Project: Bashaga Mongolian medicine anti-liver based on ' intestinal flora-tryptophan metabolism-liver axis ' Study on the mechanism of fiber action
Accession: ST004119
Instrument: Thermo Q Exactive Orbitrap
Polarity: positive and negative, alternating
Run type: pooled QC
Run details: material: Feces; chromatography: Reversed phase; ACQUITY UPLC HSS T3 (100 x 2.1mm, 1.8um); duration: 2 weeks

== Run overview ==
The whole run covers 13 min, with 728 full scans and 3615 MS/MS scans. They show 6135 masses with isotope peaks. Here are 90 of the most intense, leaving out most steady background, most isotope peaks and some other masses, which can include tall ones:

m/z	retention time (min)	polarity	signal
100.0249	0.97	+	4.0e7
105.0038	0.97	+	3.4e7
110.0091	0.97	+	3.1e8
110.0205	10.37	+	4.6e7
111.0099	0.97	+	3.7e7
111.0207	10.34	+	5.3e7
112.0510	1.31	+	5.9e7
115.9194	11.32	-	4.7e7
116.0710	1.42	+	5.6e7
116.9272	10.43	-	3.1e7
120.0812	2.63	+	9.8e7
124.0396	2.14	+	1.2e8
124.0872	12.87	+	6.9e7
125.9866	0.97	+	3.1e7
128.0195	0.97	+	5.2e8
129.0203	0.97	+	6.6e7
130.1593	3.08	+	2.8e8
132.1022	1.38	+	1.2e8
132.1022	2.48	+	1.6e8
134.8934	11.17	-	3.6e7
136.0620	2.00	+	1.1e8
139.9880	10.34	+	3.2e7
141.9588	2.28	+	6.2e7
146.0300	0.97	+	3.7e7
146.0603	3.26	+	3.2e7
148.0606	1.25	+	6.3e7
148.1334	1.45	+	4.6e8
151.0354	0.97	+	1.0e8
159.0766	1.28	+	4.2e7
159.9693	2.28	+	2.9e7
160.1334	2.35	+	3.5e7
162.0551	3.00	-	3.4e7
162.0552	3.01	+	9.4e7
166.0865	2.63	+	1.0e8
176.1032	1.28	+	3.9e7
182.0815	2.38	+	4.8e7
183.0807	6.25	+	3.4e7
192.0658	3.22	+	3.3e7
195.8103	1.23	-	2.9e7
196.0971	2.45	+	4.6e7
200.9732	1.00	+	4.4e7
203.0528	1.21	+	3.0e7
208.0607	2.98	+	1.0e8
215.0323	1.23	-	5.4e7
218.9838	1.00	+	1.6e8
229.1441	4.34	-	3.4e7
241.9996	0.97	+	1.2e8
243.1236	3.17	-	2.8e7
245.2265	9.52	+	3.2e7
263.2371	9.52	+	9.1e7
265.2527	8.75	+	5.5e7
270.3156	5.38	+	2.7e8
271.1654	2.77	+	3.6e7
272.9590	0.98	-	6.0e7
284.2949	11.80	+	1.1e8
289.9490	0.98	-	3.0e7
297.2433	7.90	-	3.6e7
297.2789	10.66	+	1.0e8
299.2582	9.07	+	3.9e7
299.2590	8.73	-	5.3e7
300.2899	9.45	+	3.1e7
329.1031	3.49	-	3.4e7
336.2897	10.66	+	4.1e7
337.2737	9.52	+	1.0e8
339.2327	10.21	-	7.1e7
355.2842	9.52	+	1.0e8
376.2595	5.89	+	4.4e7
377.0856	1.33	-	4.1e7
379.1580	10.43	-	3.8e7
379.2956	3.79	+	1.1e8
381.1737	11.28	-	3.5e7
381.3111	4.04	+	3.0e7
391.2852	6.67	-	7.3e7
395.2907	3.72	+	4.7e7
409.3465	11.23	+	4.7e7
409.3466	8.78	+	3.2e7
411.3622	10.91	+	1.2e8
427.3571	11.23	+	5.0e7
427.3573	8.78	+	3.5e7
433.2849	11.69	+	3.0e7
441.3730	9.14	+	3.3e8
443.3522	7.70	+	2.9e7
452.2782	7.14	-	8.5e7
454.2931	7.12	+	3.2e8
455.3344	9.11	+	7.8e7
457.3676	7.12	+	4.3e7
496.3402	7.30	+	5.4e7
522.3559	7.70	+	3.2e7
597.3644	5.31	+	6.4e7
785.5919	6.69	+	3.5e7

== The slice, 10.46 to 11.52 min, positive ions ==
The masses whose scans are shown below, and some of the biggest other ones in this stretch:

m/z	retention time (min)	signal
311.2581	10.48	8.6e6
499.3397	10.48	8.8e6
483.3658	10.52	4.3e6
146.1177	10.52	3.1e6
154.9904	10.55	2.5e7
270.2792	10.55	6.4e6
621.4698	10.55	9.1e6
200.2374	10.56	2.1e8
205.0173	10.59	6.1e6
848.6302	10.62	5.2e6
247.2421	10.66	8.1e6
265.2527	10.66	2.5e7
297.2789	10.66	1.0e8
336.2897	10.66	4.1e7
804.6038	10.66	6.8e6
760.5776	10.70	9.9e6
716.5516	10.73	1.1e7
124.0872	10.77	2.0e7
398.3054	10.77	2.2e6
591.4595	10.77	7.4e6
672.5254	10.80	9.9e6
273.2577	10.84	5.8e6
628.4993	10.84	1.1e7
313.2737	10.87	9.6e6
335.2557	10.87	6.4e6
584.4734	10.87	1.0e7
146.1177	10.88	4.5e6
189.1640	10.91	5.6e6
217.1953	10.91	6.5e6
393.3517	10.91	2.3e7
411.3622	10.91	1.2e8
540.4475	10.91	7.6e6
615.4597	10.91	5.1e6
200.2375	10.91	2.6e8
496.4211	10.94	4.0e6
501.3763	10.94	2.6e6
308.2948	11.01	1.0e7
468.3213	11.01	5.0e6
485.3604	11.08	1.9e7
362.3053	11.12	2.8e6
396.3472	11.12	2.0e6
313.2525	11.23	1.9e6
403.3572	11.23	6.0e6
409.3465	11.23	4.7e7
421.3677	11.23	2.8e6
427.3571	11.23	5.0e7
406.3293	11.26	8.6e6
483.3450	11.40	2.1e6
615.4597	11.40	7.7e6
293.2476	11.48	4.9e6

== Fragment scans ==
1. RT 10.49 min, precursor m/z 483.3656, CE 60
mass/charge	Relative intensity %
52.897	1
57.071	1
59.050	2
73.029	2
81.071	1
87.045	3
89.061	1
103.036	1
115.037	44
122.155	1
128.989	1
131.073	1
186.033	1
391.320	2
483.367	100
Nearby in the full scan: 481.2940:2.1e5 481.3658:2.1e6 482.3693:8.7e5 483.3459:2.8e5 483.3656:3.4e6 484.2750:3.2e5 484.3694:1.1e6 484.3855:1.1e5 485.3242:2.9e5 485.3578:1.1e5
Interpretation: Tentative composition C26H52NaO6+.
Peak assignments: 87.045: C4H7O2+ | 115.037: C3H8NaO3+ | 391.320: C23H44NaO3+ (C3H8O3 lost) | 483.367: C26H52NaO6+ precursor

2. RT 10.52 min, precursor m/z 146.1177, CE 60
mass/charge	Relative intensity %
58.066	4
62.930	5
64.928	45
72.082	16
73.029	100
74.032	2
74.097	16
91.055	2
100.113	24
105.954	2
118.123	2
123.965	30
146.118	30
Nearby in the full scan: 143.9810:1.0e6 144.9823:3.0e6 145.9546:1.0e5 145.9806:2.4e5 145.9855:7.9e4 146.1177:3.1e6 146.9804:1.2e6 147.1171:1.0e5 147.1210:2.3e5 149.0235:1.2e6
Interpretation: Ion formula C7H16NO2+; adduct and structure open.
Peak assignments: 72.082: C4H10N+ (C3H6O2 lost) | 73.029: C3H5O2+ (C4H11N lost) | 74.097: C4H12N+ (C3H4O2 lost) | 100.113: C6H14N+ (CH2O2 lost) | 146.118: C7H16NO2+ precursor

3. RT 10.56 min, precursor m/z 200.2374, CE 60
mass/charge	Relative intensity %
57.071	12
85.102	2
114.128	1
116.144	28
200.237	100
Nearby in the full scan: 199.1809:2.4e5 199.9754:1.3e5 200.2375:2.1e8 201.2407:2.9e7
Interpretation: Ion formula C13H30N+; adduct and structure open. Class: Organonitrogen compounds.
Peak assignments: 57.071: C4H9+ (C9H21N lost) | 85.102: C6H13+ (C7H17N lost) | 116.144: C7H18N+ (C6H12 lost) | 200.237: C13H30N+ precursor

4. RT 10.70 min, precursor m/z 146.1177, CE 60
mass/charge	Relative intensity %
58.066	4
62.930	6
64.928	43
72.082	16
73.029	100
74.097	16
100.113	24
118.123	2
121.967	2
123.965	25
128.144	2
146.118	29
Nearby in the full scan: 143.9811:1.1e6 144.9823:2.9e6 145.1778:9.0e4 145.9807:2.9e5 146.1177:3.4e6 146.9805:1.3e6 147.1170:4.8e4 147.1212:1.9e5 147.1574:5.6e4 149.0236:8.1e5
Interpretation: Ion formula C7H16NO2+; adduct and structure open.
Peak assignments: 72.082: C4H10N+ (C3H6O2 lost) | 73.029: C3H5O2+ (C4H11N lost) | 74.097: C4H12N+ (C3H4O2 lost) | 100.113: C6H14N+ (CH2O2 lost) | 146.118: C7H16NO2+ precursor

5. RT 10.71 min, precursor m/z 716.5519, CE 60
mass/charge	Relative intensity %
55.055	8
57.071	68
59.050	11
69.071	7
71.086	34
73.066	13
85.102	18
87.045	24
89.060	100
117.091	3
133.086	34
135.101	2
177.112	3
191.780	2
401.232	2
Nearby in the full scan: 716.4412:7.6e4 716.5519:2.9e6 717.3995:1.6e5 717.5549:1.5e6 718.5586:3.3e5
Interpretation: Tentatively CCCCCCCCCCCCCCOCCOCCOCCOCCOCCOCCOCCOCCOCCOCCOCCO or a related isomer (C36H74O12, [M+NH4]+). Class: Organooxygen compounds.
Peak assignments: 55.055: C4H7+ | 57.071: C4H9+ | 59.050: C3H7O+ | 69.071: C5H9+ | 71.086: C5H11+ | 73.066: C4H9O+ | 85.102: C6H13+ | 87.045: C4H7O2+ | 89.060: C4H9O2+ | 133.086: C6H13O3+

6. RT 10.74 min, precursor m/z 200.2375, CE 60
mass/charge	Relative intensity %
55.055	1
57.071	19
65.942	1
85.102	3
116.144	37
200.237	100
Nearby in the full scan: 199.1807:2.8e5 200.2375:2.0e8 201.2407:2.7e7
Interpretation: Ion formula C13H30N+; adduct and structure open. Class: Organonitrogen compounds.
Peak assignments: 57.071: C4H9+ (C9H21N lost) | 85.102: C6H13+ (C7H17N lost) | 116.144: C7H18N+ (C6H12 lost) | 200.237: C13H30N+ precursor

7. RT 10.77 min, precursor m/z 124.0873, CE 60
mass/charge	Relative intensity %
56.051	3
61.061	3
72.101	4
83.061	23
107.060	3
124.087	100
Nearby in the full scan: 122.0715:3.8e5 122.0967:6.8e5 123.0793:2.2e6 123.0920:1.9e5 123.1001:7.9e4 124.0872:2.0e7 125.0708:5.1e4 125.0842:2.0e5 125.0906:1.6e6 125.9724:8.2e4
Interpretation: Ion formula C6H10N3+; adduct and structure open.
Peak assignments: 56.051: C3H6N+ (C3H4N2 lost) | 83.061: C4H7N2+ (C2H3N lost) | 107.060: C6H7N2+ (NH3 lost) | 124.087: C6H10N3+ precursor

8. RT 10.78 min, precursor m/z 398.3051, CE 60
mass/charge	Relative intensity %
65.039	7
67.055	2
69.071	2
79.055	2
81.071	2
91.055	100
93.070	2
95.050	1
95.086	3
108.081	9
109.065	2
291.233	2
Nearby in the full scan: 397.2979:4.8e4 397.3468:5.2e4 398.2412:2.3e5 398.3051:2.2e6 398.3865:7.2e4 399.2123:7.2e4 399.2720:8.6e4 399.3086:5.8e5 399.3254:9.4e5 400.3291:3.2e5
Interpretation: Ion formula C26H40NO2+; adduct and structure open. Class: Fatty Acyls.
Peak assignments: 65.039: C5H5+ | 91.055: C7H7+ | 108.081: C7H10N+

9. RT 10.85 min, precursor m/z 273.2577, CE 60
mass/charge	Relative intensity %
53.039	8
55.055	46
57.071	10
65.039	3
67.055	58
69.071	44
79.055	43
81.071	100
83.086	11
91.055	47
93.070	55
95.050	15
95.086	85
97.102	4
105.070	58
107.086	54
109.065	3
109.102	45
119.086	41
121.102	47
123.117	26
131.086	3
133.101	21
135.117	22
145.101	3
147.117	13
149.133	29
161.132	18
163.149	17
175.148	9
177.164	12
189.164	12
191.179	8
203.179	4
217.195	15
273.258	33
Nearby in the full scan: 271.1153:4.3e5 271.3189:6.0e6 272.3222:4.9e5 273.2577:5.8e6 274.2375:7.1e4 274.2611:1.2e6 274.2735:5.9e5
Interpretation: Ion formula C20H33+; adduct and structure open.
Peak assignments: 53.039: C4H5+ | 55.055: C4H7+ | 57.071: C4H9+ | 67.055: C5H7+ | 69.071: C5H9+ | 79.055: C6H7+ (C14H26 lost) | 81.071: C6H9+ (C14H24 lost) | 83.086: C6H11+ (C14H22 lost) | 91.055: C7H7+ (C13H26 lost) | 93.070: C7H9+ (C13H24 lost) | 95.086: C7H11+ (C13H22 lost) | 97.102: C7H13+ (C13H20 lost) | 105.070: C8H9+ (C12H24 lost) | 107.086: C8H11+ (C12H22 lost) | 109.102: C8H13+ (C12H20 lost) | 119.086: C9H11+ (C11H22 lost) | 121.102: C9H13+ (C11H20 lost) | 123.117: C9H15+ (C11H18 lost) | 133.101: C10H13+ (C10H20 lost) | 135.117: C10H15+ (C10H18 lost) | 147.117: C11H15+ (C9H18 lost) | 149.133: C11H17+ (C9H16 lost) | 161.132: C12H17+ (C8H16 lost) | 163.149: C12H19+ (C8H14 lost) | 175.148: C13H19+ (C7H14 lost) | 177.164: C13H21+ (C7H12 lost) | 189.164: C14H21+ (C6H12 lost) | 191.179: C14H23+ (C6H10 lost) | 273.258: C20H33+ precursor

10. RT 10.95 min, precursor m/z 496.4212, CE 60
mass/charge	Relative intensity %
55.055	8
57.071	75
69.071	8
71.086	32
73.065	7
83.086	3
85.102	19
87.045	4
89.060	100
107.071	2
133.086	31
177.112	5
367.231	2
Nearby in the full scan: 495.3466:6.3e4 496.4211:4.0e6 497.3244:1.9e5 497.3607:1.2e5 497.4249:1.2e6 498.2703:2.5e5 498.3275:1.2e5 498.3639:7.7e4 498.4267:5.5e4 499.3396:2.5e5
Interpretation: Tentatively 3,6,9,12,15,18-Hexaoxadotriacontan-1-ol, CCCCCCCCCCCCCCOCCOCCOCCOCCOCCOCCO or a related isomer (C26H54O7, [M+NH4]+). Class: Organooxygen compounds.
Peak assignments: 55.055: C4H7+ | 57.071: C4H9+ | 69.071: C5H9+ | 71.086: C5H11+ | 73.065: C4H9O+ | 85.102: C6H13+

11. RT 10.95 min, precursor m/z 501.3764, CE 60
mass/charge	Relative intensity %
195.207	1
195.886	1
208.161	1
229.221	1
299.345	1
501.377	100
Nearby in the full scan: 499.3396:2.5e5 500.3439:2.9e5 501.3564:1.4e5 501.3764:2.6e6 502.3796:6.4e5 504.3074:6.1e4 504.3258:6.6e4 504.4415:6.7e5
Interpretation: Appears at about the same time as scan 10, and the two masses fit one molecule, C26H54O7, as [M+NH4]+ there and [M+Na]+ here. So this ion is probably C26H54NaO7+.

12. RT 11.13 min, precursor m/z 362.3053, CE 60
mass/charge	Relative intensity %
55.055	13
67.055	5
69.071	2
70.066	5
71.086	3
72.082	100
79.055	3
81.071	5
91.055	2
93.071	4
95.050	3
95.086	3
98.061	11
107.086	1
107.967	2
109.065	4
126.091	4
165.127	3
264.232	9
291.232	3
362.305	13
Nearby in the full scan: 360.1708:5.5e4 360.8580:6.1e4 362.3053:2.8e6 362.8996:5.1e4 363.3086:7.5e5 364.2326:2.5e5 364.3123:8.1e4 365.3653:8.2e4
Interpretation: Ion formula C23H40NO2+; adduct and structure open. Class: Pyrrolidines.
Peak assignments: 55.055: C4H7+ | 67.055: C5H7+ | 70.066: C4H8N+ | 72.082: C4H10N+ | 81.071: C6H9+ | 98.061: C5H8NO+ | 109.065: C7H9O+ | 362.305: C23H40NO2+ precursor

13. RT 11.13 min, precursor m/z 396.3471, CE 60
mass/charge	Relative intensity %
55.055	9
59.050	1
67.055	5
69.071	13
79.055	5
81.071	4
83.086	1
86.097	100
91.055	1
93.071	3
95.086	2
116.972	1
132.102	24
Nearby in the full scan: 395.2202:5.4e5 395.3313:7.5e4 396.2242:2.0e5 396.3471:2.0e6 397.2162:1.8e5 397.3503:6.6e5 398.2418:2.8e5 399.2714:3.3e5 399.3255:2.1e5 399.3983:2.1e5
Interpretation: C24H46NO3+; most likely C24H45NO3 as [M+H]+. No structure assigned. Class: Carboxylic acids and derivatives. A better scan would help confirm this.
Peak assignments: 55.055: C4H7+ | 67.055: C5H7+ | 69.071: C5H9+ | 79.055: C6H7+ | 81.071: C6H9+ | 86.097: C5H12N+ | 132.102: C6H14NO2+

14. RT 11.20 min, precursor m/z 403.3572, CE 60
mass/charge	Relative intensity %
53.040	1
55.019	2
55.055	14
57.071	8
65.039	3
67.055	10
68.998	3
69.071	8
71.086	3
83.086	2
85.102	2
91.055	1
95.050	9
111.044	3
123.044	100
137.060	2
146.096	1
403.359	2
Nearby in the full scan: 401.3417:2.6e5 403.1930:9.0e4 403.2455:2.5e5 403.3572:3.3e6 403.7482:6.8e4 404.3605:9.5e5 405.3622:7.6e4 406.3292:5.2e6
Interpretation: Ion formula C27H47O2+; adduct and structure open.
Peak assignments: 55.055: C4H7+ | 57.071: C4H9+ | 67.055: C5H7+ | 69.071: C5H9+ | 95.050: C6H7O+ | 123.044: C7H7O2+ | 403.359: C27H47O2+ precursor
Structure candidates for C27H46O2 [M+H]+, most likely first: 2-henicos-1-enylbenzene-1,3-diol, CCCCCCCCCCCCCCCCCCCC=Cc1c(O)cccc1O (0.14) | CCCCCCCCCCCCCCCCCCCCCC1=CC(=O)C=CC1=O (in silico) (0.05) | none of these (0.81)

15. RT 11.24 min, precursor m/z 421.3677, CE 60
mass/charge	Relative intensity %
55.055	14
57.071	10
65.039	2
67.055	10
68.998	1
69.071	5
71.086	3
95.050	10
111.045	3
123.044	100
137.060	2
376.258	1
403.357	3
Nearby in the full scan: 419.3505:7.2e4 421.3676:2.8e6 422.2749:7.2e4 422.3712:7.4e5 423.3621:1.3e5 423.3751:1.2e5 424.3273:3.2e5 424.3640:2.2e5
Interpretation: C27H49O3+; most likely C27H48O3 as [M+H]+. No structure assigned.
Peak assignments: 55.055: C4H7+ | 57.071: C4H9+ | 67.055: C5H7+ | 69.071: C5H9+ | 95.050: C6H7O+ | 123.044: C7H7O2+
Structure candidates for C27H48O3 [M+H]+, most likely first: 5-(2-hydroxyhenicosyl)benzene-1,3-diol, CCCCCCCCCCCCCCCCCCCC(O)Cc1cc(O)cc(O)c1 (in silico) (0.14) | (2,4-didecoxyphenyl)methanol, CCCCCCCCCCOc1ccc(CO)c(OCCCCCCCCCC)c1 (0.04) | CCCCCCC(O)CCCCCCCCCCCCCCc1cc(O)cc(O)c1 (in silico) (0.03) | none of these (0.79)

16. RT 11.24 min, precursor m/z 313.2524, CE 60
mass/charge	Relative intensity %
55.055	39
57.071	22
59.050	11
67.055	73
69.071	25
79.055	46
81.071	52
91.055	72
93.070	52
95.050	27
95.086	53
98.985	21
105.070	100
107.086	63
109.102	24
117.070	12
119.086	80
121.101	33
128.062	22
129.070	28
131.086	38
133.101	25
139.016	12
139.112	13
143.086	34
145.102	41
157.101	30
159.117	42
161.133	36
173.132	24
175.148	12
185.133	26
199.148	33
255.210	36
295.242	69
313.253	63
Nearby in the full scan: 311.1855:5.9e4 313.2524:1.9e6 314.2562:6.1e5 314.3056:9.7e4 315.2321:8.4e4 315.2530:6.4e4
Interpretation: Ion formula C22H33O+; adduct and structure open.
Peak assignments: 55.055: C4H7+ | 57.071: C4H9+ | 59.050: C3H7O+ | 67.055: C5H7+ | 69.071: C5H9+ | 79.055: C6H7+ | 81.071: C6H9+ | 91.055: C7H7+ | 93.070: C7H9+ | 95.050: C6H7O+ | 95.086: C7H11+ | 105.070: C8H9+ | 107.086: C8H11+ | 109.102: C8H13+ | 117.070: C9H9+ (C13H24O lost) | 119.086: C9H11+ (C13H22O lost) | 121.101: C9H13+ (C13H20O lost) | 128.062: C10H8+• | 129.070: C10H9+ (C12H24O lost) | 131.086: C10H11+ (C12H22O lost) | 133.101: C10H13+ (C12H20O lost) | 139.112: C9H15O+ (C13H18 lost) | 143.086: C11H11+ (C11H22O lost) | 145.102: C11H13+ (C11H20O lost) | 157.101: C12H13+ (C10H20O lost) | 159.117: C12H15+ (C10H18O lost) | 161.133: C12H17+ (C10H16O lost) | 175.148: C13H19+ (C9H14O lost) | 185.133: C14H17+ (C8H16O lost) | 199.148: C15H19+ (C7H14O lost) | 313.253: C22H33O+ precursor

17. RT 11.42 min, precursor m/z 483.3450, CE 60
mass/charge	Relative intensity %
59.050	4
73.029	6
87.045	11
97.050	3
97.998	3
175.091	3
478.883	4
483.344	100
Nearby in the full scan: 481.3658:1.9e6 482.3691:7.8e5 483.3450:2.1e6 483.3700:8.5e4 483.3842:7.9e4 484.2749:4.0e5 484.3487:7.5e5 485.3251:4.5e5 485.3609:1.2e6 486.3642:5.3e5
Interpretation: By mass alone: 87.045 C4H7O2+, 73.029 C3H5O2+. No formula scored well. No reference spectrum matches.

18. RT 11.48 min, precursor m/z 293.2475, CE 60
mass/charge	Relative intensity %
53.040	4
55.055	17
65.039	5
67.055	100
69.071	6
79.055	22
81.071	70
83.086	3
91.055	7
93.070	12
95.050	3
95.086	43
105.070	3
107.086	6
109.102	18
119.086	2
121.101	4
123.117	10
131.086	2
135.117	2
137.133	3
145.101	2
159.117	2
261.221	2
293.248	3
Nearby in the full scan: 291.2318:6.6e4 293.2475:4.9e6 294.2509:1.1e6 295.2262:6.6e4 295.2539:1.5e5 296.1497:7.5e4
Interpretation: Ion formula C19H33O2+; adduct and structure open. Class: Fatty Acyls.
Peak assignments: 53.040: C4H5+ | 55.055: C4H7+ | 65.039: C5H5+ | 67.055: C5H7+ | 69.071: C5H9+ | 79.055: C6H7+ | 81.071: C6H9+ | 91.055: C7H7+ | 93.070: C7H9+ | 95.086: C7H11+ (C12H22O2 lost) | 107.086: C8H11+ (C11H22O2 lost) | 109.102: C8H13+ (C11H20O2 lost) | 121.101: C9H13+ (C10H20O2 lost) | 123.117: C9H15+ (C10H18O2 lost) | 293.248: C19H33O2+ precursor

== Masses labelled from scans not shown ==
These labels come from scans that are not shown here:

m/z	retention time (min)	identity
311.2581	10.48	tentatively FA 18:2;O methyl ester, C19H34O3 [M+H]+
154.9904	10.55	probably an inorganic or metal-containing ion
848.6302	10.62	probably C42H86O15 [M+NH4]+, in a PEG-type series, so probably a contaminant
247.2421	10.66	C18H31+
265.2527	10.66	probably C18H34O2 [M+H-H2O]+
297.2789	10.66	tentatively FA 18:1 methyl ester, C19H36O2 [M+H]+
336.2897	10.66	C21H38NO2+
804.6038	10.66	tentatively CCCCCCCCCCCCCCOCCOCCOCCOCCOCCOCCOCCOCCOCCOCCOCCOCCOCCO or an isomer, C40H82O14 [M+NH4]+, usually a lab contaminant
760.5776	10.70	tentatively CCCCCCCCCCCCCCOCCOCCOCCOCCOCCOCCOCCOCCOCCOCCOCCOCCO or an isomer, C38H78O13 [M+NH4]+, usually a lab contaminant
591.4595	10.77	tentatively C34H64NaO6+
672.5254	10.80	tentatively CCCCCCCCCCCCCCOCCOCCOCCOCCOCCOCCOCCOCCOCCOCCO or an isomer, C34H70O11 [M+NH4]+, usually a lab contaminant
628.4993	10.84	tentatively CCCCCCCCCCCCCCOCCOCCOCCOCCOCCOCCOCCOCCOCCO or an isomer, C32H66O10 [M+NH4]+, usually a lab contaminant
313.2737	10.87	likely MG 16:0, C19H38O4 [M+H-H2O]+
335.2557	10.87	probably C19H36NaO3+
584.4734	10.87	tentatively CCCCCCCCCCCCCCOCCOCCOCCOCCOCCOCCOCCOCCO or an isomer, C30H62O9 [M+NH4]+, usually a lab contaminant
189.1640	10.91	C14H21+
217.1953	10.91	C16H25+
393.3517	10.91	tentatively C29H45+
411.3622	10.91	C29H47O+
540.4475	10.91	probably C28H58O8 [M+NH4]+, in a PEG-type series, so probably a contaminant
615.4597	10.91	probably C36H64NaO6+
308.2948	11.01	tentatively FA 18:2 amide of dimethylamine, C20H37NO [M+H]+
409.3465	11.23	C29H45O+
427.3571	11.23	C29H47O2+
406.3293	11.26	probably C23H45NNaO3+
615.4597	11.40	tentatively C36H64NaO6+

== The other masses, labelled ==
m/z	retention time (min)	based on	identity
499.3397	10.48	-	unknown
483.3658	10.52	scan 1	tentatively C26H52NaO6+
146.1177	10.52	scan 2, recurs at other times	C7H16NO2+ (perhaps background, or a peak's tail)
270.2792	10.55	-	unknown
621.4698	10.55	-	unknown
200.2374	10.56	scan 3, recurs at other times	C13H30N+ (perhaps background, or a peak's tail)
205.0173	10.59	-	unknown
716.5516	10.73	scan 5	tentatively CCCCCCCCCCCCCCOCCOCCOCCOCCOCCOCCOCCOCCOCCOCCOCCO or an isomer, C36H74O12 [M+NH4]+, usually a lab contaminant
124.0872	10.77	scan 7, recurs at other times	C6H10N3+ (perhaps background, or a peak's tail)
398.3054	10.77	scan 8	C26H40NO2+
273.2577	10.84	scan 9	C20H33+
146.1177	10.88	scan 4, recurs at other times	C7H16NO2+ (perhaps background, or a peak's tail)
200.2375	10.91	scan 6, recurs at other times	C13H30N+ (perhaps background, or a peak's tail)
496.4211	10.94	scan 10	tentatively 3,6,9,12,15,18-Hexaoxadotriacontan-1-ol or an isomer, C26H54O7 [M+NH4]+, usually a lab contaminant
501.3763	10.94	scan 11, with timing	probably [M+Na]+ of the molecule that gives 496.4211 (tentatively 3,6,9,12,15,18-Hexaoxadotriacontan-1-ol or an isomer), usually a lab contaminant
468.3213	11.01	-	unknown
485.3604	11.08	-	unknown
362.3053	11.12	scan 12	C23H40NO2+
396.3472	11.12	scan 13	probably C24H45NO3 [M+H]+
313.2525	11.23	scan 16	C22H33O+
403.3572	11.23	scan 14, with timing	probably [M+H-H2O]+ of the molecule that gives 421.3677 (C27H48O3)
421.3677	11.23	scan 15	probably C27H48O3 [M+H]+
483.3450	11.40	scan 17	unknown
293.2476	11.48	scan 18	C19H33O2+

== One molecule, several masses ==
- At 10.94 min, 2 masses probably come from one molecule, tentatively 3,6,9,12,15,18-Hexaoxadotriacontan-1-ol or an isomer (C26H54O7), usually a lab contaminant: 496.4211 [M+NH4]+ and 501.3763 [M+Na]+.
- At 11.23 min, 2 masses probably come from one molecule, C27H48O3: 421.3677 [M+H]+ and 403.3572 [M+H-H2O]+.